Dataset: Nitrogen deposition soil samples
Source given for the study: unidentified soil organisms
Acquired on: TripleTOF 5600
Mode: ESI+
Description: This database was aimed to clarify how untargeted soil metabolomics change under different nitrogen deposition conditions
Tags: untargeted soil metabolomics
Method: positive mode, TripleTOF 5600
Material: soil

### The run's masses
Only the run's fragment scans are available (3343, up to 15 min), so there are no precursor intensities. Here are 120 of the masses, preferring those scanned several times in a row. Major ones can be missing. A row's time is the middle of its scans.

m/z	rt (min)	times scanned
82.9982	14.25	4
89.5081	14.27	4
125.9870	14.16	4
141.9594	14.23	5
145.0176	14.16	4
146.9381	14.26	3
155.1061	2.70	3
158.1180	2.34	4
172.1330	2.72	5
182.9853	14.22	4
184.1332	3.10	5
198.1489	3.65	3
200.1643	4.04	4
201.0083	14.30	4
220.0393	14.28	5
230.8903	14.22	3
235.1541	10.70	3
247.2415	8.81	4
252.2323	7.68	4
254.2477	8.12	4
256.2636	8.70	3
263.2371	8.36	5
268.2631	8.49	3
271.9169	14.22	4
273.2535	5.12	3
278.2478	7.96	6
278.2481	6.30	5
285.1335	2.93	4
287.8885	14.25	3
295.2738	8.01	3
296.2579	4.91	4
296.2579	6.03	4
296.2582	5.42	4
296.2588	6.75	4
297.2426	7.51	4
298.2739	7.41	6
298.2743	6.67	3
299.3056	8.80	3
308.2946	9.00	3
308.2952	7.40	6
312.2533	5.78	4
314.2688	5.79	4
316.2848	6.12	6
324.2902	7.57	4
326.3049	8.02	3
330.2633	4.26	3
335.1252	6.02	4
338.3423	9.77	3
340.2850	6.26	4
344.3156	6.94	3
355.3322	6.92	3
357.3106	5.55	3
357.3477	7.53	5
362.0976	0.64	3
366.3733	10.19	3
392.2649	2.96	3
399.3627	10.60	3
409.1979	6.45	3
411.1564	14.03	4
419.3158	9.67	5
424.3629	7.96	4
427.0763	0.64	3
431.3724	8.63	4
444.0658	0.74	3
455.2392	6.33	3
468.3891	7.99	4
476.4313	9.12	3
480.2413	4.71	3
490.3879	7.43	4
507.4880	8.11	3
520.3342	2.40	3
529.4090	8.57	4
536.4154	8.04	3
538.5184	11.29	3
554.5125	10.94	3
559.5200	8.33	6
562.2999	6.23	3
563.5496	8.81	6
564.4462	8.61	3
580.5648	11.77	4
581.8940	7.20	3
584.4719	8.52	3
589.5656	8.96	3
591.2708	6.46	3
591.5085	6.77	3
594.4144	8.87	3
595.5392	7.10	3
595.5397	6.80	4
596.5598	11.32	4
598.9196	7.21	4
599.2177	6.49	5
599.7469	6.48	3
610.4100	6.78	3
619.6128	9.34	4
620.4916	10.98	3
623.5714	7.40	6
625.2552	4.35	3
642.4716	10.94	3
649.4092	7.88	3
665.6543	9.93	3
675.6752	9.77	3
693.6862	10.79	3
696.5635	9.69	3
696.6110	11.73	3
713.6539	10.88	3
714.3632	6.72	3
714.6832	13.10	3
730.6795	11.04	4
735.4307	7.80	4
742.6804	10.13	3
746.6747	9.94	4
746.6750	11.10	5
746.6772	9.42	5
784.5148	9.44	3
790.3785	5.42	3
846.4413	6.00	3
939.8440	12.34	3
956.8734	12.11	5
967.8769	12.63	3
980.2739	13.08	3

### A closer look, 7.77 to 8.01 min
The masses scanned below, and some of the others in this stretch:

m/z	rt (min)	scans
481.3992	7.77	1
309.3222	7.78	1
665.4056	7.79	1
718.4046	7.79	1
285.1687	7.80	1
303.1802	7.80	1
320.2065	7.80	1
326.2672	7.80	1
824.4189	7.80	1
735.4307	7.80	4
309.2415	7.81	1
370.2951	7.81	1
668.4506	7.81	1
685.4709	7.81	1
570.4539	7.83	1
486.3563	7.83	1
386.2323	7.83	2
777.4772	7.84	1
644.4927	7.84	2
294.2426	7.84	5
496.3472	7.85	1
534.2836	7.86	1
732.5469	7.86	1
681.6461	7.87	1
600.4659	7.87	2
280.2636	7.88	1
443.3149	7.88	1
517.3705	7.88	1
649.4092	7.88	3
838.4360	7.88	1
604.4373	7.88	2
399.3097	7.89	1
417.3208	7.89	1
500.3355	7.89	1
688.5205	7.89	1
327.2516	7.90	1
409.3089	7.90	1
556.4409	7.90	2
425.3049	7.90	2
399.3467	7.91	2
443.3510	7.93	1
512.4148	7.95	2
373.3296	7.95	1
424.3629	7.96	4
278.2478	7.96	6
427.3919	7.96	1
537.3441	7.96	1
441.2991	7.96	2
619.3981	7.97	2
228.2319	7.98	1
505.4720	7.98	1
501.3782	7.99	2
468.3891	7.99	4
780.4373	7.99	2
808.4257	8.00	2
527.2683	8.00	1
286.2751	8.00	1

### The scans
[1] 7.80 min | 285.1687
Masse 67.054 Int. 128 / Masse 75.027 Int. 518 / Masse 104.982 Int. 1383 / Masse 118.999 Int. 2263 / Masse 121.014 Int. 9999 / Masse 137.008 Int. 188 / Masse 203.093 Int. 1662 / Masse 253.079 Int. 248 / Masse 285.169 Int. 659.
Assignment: Formula candidates: C15H25O5+, score 0.55. The first would be C15H24O5 as [M+H]+. If C15H25O5+: fragment formulas: 203.093 C9H15O5+, 121.014 C3H5O5+, 118.999 C3H3O5+, 104.982 C2HO5+.

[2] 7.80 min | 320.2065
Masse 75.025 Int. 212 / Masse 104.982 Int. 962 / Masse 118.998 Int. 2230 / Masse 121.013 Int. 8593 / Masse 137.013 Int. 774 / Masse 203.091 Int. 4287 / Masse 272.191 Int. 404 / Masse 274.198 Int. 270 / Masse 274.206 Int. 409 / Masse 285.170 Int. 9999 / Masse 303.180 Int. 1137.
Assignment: Neutral losses: NH3 to 303.180, H2O + NH3 to 285.170.

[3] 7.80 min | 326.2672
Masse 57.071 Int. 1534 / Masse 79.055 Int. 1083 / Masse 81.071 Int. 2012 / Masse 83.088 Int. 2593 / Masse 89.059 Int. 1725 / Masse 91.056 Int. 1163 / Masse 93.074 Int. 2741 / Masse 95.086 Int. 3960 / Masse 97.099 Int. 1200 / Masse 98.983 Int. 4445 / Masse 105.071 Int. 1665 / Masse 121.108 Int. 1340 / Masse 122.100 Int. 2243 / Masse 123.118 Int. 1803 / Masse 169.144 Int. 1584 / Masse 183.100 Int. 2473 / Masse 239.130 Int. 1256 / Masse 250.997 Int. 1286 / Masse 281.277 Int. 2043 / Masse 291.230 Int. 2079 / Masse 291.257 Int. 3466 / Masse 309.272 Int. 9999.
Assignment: Tentative composition C19H36NO3+. This scan alone may not settle the call.

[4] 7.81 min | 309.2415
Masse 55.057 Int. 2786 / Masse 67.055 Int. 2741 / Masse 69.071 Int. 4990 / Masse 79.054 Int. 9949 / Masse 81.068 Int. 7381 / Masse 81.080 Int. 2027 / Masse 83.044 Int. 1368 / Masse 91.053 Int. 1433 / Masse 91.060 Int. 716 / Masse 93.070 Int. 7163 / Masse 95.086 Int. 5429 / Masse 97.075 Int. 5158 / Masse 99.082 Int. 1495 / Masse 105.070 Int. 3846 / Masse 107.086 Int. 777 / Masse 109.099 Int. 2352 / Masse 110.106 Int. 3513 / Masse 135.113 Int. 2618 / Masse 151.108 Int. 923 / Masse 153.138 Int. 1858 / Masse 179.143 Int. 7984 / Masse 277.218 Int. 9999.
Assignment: Composition C19H33O3+; not identified further. (p = 0.97).
Peaks:
  m/z 277.218 C18H29O2+ (CH4O lost)
  m/z 179.143 C12H19O+
  m/z 107.086 C8H11+
  m/z 105.070 C8H9+
  m/z 95.086 C7H11+
  m/z 93.070 C7H9+
  m/z 79.054 C6H7+
  m/z 69.071 C5H9+
  m/z 67.055 C5H7+

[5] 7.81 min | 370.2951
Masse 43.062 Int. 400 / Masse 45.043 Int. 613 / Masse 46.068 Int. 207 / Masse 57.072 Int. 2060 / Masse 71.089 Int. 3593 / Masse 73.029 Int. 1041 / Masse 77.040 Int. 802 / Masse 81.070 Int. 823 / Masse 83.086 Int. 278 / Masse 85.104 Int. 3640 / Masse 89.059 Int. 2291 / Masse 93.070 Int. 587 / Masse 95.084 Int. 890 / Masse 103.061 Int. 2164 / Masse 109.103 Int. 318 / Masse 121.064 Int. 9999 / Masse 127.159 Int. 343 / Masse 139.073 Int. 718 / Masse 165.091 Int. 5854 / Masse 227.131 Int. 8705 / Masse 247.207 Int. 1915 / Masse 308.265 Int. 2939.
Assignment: Tentative composition C21H40NO4+. This scan alone may not settle the call. Some main peaks are unassigned, so the spectrum may be mixed.

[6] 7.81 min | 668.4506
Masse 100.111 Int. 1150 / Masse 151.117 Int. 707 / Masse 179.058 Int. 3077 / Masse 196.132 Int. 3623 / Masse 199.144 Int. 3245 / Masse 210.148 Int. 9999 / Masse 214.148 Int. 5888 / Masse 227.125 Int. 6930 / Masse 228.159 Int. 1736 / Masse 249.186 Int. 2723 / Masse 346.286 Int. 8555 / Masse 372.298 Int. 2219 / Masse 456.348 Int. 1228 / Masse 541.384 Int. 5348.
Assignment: [M+H]+ of C35H61N3O9; a weak lead is CCC(C)C1C(=O)OC(C(C)C)C(=O)N(C)C(CC(C)C)C(=O)OC(C(C)C)C(=O)N(C)C(C(C)C)C(=O)OC(C(C)C)C(=O)N1C or something close to it. (p = 0.52). Class: Peptidomimetics.
Peaks:
  m/z 541.384 C29H53N2O7+
  m/z 456.348 C29H46NO3+
  m/z 346.286 C21H36N3O+
  m/z 249.186 C16H25O2+
  m/z 228.159 C12H22NO3+
  m/z 227.125 C7H19N2O6+
  m/z 214.148 C14H18N2+•
  m/z 210.148 C12H20NO2+
  m/z 199.144 C10H19N2O2+
  m/z 179.058 C9H9NO3+•

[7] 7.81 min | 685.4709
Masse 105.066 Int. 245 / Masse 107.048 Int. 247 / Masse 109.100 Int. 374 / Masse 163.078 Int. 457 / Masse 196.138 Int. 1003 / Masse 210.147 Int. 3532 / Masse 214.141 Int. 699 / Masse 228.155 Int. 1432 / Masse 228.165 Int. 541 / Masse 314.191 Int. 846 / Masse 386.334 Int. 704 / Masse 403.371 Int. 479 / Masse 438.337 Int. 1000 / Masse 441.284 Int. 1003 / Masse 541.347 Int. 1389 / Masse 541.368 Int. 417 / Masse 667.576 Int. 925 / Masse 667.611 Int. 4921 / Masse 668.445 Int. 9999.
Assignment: [M+NH4]+ of C35H61N3O9; a weak lead is CCC(C)C1C(=O)OC(C(C)C)C(=O)N(C)C(CC(C)C)C(=O)OC(C(C)C)C(=O)N(C)C(C(C)C)C(=O)OC(C(C)C)C(=O)N1C or something close to it. (p = 0.52). Class: Peptidomimetics.
Chance of each structure for C35H61N3O9 [M+NH4]+:
  Enniatin A1, CCC(C)C1C(=O)OC(C(C)C)C(=O)N(C)C(C(C)CC)C(=O)OC(C(C)C)C(=O)N(C)C(C(C)C)C(=O)OC(C(C)C)C(=O)N1C, p=0.07
  CCC(C)C1C(=O)OC(C(C)C)C(=O)N(C)C(CC(C)C)C(=O)OC(C(C)C)C(=O)N(C)C(C(C)C)C(=O)OC(C(C)C)C(=O)N1C, p=0.07
  CCC(C)C1OC(=O)C(C(C)C)N(C)C(=O)C(C(C)C)OC(=O)C(CC(C)C)N(C)C(=O)C(C(C)C)OC(=O)C(C(C)C)N(C)C1=O, p=0.05
  CCC(C)C1OC(=O)C(C(C)C)N(C)C(=O)C(C(C)C)OC(=O)C(C(C)C)N(C)C(=O)C(C(C)C)OC(=O)C(CC(C)C)N(C)C1=O, p=0.05
  not listed, p=0.76
Peaks:
  m/z 668.445 C35H62N3O9+ (NH3 lost)
  m/z 541.368 C32H49N2O5+
  m/z 541.347 C28H49N2O8+
  m/z 438.337 C26H46O5+•
  m/z 403.371 C26H47N2O+
  m/z 210.147 C10H18N4O+•

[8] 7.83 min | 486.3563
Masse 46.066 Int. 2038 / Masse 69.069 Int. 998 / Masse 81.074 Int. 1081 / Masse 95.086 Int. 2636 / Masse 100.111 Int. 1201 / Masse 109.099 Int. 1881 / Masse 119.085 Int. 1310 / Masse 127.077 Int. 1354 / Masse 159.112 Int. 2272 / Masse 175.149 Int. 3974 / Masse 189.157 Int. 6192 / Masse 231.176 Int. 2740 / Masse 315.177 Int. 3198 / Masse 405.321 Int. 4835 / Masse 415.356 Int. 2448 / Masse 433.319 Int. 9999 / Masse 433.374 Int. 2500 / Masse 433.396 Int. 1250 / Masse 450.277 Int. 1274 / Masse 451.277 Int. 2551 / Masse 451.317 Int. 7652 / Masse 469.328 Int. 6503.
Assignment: Fragments with one fitting formula: 95.086 C7H11+, 69.069 C5H9+, 46.066 C2H8N+.

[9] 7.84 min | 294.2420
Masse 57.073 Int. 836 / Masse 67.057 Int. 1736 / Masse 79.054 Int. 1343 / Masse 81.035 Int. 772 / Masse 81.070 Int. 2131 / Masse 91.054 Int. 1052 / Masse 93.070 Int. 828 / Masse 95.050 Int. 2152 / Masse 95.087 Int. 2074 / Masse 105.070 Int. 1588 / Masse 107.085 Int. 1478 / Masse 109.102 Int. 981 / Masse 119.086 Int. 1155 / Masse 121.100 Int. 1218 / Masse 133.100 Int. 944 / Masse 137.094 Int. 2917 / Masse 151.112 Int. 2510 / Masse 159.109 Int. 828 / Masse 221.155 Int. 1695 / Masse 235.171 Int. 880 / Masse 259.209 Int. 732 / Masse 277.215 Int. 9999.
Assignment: Composition C18H32NO2+; not identified further. (p = 0.99).
Peaks:
  m/z 277.215 C18H29O2+ (NH3 lost)
  m/z 235.171 C15H23O2+ (C3H9N lost)
  m/z 221.155 C14H21O2+ (C4H11N lost)
  m/z 151.112 C10H15O+
  m/z 133.100 C10H13+
  m/z 119.086 C9H11+
  m/z 109.102 C8H13+
  m/z 107.085 C8H11+
  m/z 105.070 C8H9+
  m/z 93.070 C7H9+
  m/z 91.054 C7H7+
  m/z 81.070 C6H9+
  m/z 79.054 C6H7+

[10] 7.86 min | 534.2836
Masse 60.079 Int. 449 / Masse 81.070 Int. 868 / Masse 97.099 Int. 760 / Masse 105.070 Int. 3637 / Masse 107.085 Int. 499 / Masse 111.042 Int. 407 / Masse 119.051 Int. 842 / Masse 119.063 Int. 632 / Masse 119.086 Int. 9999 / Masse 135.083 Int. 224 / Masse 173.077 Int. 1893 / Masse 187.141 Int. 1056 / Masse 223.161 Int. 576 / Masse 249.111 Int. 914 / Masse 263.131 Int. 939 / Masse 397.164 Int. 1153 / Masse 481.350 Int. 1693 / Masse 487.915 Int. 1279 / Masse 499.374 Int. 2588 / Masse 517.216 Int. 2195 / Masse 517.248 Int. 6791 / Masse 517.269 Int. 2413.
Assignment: Fragments with one fitting formula: 119.086 C9H11+, 105.070 C8H9+, 81.070 C6H9+.

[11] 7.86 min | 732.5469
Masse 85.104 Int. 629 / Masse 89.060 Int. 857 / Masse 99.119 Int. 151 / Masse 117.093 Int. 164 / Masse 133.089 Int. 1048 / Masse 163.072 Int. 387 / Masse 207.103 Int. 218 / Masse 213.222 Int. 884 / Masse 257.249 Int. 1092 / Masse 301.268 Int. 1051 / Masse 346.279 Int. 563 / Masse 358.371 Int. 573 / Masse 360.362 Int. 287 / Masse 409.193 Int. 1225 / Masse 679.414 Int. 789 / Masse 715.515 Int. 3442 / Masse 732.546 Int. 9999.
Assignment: Tentative composition C36H78NO13+.

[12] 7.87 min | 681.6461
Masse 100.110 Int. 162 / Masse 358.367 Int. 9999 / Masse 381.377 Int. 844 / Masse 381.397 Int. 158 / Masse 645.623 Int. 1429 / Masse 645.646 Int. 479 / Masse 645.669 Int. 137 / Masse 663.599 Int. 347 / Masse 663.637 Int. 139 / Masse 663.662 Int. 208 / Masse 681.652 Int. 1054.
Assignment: Tentative composition C42H85N2O4+. This scan alone may not settle the call. (p = 0.74).
Chance of each structure for C42H84N2O4 [M+H]+:
  CCCCCCC(O)CCCCCCCCCCC(=O)NCCCCCCNC(=O)CCCCCCCCCCC(O)CCCCCC, p=0.15
  CCCCCCCCCCCCCCCCC(O)C(=O)NCCCCCCNC(=O)C(O)CCCCCCCCCCCCCCCC, p=0.03
  not listed, p=0.82
Peaks:
  m/z 681.652 C42H85N2O4+ precursor
  m/z 358.367 C22H48NO2+

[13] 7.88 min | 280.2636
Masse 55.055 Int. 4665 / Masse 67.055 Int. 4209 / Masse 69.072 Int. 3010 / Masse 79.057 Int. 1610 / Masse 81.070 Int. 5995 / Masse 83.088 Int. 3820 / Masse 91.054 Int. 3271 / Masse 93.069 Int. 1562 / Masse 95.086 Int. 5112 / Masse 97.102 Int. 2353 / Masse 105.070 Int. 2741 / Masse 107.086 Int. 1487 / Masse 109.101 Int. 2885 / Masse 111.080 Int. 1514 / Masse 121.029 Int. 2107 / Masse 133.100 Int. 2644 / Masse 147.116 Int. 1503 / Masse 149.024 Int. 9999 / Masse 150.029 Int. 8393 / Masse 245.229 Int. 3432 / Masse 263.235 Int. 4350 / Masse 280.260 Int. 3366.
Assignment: Composition C18H34NO+; not identified further. This scan alone may not settle the call.

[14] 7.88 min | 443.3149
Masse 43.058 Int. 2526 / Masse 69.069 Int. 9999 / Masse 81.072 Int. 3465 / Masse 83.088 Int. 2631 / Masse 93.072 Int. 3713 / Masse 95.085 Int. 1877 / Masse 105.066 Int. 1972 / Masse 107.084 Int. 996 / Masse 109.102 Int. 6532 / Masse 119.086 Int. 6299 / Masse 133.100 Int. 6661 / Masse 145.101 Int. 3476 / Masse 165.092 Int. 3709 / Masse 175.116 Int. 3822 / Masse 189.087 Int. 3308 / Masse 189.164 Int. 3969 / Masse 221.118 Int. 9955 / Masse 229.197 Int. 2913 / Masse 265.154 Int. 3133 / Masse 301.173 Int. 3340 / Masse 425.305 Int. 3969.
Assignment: Tentative composition C28H43O4+. (p = 0.81).
Peaks:
  m/z 425.305 C28H41O3+ (H2O lost)
  m/z 221.118 C13H17O3+
  m/z 189.164 C14H21+
  m/z 165.092 C10H13O2+
  m/z 145.101 C11H13+
  m/z 119.086 C9H11+
  m/z 109.102 C8H13+
  m/z 95.085 C7H11+
  m/z 69.069 C5H9+

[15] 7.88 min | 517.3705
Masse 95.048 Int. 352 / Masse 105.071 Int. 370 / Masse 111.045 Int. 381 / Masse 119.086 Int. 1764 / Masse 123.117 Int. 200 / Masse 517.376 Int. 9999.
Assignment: Fragments with one fitting formula: 123.117 C9H15+, 119.086 C9H11+, 105.071 C8H9+.

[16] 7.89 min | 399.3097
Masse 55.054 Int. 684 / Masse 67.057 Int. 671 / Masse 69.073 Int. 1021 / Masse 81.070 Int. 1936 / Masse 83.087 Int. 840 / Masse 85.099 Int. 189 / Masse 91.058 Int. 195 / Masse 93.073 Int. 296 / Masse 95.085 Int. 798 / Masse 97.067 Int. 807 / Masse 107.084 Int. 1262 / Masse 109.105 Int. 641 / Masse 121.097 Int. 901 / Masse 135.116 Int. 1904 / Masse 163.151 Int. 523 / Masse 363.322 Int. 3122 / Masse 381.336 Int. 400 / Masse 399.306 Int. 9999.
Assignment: Fragments with one fitting formula: 135.116 C10H15+, 121.097 C4H13N2O2+, 95.085 C7H11+, 83.087 C6H11+, 81.070 C6H9+, 55.054 C4H7+.

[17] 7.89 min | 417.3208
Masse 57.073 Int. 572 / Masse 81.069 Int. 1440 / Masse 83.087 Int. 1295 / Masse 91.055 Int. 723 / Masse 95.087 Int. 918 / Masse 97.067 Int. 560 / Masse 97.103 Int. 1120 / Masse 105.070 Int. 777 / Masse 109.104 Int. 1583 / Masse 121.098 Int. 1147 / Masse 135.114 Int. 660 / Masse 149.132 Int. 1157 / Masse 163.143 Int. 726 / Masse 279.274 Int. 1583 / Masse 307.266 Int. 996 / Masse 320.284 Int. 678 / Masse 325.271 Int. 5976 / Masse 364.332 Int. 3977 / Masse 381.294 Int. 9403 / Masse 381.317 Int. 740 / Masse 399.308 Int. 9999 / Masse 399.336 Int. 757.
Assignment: Tentative composition C23H45O6+. This ion alone may not settle the call.

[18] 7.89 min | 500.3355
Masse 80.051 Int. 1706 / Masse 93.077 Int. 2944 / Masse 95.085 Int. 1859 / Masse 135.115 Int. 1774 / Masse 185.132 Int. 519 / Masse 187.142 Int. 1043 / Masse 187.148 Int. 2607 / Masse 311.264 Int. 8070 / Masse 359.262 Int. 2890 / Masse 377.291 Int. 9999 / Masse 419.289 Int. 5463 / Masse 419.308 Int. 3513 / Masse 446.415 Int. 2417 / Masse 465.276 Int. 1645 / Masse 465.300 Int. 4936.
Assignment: Neutral losses: H2O + NH3 to 465.300. Fragments with one fitting formula: 95.085 C7H11+.

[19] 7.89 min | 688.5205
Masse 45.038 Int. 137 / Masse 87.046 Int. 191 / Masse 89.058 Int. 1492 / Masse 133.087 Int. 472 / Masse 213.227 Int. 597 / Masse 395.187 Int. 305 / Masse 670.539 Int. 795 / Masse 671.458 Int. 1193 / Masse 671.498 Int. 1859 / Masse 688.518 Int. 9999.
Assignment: C34H74NO12+; most likely C34H70O12 as [M+NH4]+. No structure assigned.

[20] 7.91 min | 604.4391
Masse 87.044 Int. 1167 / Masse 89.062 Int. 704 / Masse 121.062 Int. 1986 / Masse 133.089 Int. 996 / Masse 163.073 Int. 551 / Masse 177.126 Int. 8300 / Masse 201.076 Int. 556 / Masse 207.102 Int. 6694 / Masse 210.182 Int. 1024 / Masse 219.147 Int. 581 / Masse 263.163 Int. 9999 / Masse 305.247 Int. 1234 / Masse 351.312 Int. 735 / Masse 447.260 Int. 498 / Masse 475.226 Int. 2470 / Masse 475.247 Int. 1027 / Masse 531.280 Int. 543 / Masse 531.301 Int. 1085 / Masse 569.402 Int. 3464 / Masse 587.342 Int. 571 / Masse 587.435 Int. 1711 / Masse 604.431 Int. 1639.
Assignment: Tentative composition C32H62NO9+. The call may need more than this one scan.

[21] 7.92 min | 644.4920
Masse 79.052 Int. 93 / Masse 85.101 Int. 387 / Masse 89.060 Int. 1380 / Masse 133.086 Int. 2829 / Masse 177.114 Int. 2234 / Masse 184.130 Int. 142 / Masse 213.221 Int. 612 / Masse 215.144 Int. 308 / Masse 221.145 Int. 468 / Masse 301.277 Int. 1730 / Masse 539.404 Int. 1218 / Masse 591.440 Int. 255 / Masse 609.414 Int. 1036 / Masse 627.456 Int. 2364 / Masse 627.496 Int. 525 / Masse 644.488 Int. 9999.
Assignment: Fragments with one fitting formula: 89.060 C4H9O2+, 85.101 C6H13+. Possible markers: 89.060 (polyethylene glycol unit). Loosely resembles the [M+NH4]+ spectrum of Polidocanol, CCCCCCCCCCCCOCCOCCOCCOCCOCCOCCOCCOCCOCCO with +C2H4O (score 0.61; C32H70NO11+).

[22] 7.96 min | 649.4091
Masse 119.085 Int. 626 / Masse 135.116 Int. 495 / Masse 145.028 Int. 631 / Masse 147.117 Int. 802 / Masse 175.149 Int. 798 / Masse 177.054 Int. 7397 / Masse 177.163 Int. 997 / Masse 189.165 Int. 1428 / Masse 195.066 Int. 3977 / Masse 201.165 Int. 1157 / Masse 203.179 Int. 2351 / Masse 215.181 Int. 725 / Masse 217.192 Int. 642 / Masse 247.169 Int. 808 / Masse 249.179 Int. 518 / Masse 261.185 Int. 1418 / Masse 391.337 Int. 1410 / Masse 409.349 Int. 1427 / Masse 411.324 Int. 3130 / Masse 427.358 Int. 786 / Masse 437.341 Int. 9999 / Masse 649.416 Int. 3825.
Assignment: [M+H]+ of C40H56O7; a weak lead is Eucalyptolic acid, COc1cc(C=CC(=O)OC2C(O)CC3(C)C(CCC4(C)C3CC=C3C5CC(C)(C)CCC5(C(=O)O)CCC34C)C2(C)C)ccc1O or something close to it. (p = 0.52). Class: Prenol lipids.
Peaks:
  m/z 649.416 C40H57O7+ precursor
  m/z 437.341 C30H45O2+
  m/z 427.358 C29H47O2+
  m/z 411.324 C28H43O2+
  m/z 409.349 C29H45O+
  m/z 391.337 C29H43+
  m/z 261.185 C17H25O2+
  m/z 247.169 C16H23O2+
  m/z 215.181 C16H23+
  m/z 203.179 C15H23+
  m/z 195.066 C10H11O4+
  m/z 189.165 C14H21+
  m/z 177.163 C13H21+
  m/z 177.054 C10H9O3+
  m/z 175.149 C13H19+
  m/z 147.117 C11H15+
  m/z 145.028 C9H5O2+
  m/z 119.085 C9H11+

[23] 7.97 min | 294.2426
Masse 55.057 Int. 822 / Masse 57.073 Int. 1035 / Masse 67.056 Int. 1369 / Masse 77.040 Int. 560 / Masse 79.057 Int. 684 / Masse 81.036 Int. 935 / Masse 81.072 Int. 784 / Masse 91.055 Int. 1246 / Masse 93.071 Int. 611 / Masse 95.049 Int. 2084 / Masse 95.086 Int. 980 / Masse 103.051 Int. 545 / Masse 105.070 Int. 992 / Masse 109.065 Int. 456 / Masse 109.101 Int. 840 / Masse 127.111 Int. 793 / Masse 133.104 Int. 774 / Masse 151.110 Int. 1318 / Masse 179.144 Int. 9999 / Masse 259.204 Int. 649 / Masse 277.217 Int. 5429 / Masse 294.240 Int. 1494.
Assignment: Composition C18H32NO2+; not identified further. (p = 0.99).
Peaks:
  m/z 294.240 C18H32NO2+ precursor
  m/z 277.217 C18H29O2+ (NH3 lost)
  m/z 259.204 C18H27O+ (H2O + NH3 lost)
  m/z 179.144 C12H19O+
  m/z 109.101 C8H13+
  m/z 109.065 C7H9O+
  m/z 105.070 C8H9+
  m/z 95.086 C7H11+
  m/z 95.049 C6H7O+
  m/z 91.055 C7H7+

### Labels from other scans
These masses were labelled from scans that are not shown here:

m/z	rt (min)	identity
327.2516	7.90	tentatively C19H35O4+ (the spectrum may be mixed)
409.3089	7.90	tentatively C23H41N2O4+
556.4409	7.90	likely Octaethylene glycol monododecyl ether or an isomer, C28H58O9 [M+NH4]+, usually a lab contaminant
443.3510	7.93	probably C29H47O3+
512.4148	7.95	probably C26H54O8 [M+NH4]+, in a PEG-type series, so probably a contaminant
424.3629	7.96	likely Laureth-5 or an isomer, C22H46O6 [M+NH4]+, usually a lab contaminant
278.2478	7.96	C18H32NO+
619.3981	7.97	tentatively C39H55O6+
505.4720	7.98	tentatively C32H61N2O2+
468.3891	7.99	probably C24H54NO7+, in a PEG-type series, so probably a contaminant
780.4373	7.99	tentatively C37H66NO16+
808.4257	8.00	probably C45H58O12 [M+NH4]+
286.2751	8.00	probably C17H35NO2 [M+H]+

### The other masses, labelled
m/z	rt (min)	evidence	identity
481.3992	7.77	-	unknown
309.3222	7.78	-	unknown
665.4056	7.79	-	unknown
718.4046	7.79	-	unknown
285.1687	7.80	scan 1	unknown
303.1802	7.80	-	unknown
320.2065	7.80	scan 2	unknown
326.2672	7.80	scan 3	tentatively C19H36NO3+
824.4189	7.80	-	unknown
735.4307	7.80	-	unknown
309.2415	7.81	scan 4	C19H33O3+
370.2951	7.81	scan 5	tentatively C21H40NO4+ (the spectrum may be mixed)
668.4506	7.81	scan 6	tentatively CCC(C)C1C(=O)OC(C(C)C)C(=O)N(C)C(CC(C)C)C(=O)OC(C(C)C)C(=O)N(C)C(C(C)C)C(=O)OC(C(C)C)C(=O)N1C or an isomer, C35H61N3O9 [M+H]+
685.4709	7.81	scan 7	tentatively CCC(C)C1C(=O)OC(C(C)C)C(=O)N(C)C(CC(C)C)C(=O)OC(C(C)C)C(=O)N(C)C(C(C)C)C(=O)OC(C(C)C)C(=O)N1C or an isomer, C35H61N3O9 [M+NH4]+
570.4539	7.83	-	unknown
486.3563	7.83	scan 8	unknown
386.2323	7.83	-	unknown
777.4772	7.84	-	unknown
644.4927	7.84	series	likely an ethoxylated polymer, in a series 44.026 Da apart in neutral mass
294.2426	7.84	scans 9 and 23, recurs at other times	C18H32NO2+ (perhaps background, or a peak's tail)
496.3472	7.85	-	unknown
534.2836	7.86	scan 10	unknown
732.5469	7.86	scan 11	tentatively C36H78NO13+
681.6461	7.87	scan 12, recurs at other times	tentatively C42H85N2O4+ (perhaps background, or a peak's tail)
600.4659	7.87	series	likely an ethoxylated polymer, in a series 44.026 Da apart in neutral mass
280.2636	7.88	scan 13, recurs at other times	probably C18H34NO+ (perhaps background, or a peak's tail)
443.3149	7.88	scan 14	tentatively C28H43O4+
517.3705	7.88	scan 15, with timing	probably [M+Na]+ of the molecule that gives 512.4148 (C26H54O8), in a PEG-type series, so probably a contaminant
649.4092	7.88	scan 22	tentatively Eucalyptolic acid or an isomer, C40H56O7 [M+H]+
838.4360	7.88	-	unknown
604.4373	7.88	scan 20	tentatively C32H62NO9+
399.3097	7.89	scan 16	unknown
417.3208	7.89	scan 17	tentatively C23H45O6+
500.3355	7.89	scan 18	unknown
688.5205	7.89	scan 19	probably C34H70O12 [M+NH4]+
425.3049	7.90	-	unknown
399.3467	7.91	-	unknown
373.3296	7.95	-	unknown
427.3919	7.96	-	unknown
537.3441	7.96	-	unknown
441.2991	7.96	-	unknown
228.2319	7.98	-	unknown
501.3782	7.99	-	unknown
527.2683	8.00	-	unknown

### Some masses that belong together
- At 7.95 min, 2 masses probably come from one molecule, C26H54O8, in a PEG-type series, so probably a contaminant: 512.4148 [M+NH4]+ and 517.3705 [M+Na]+.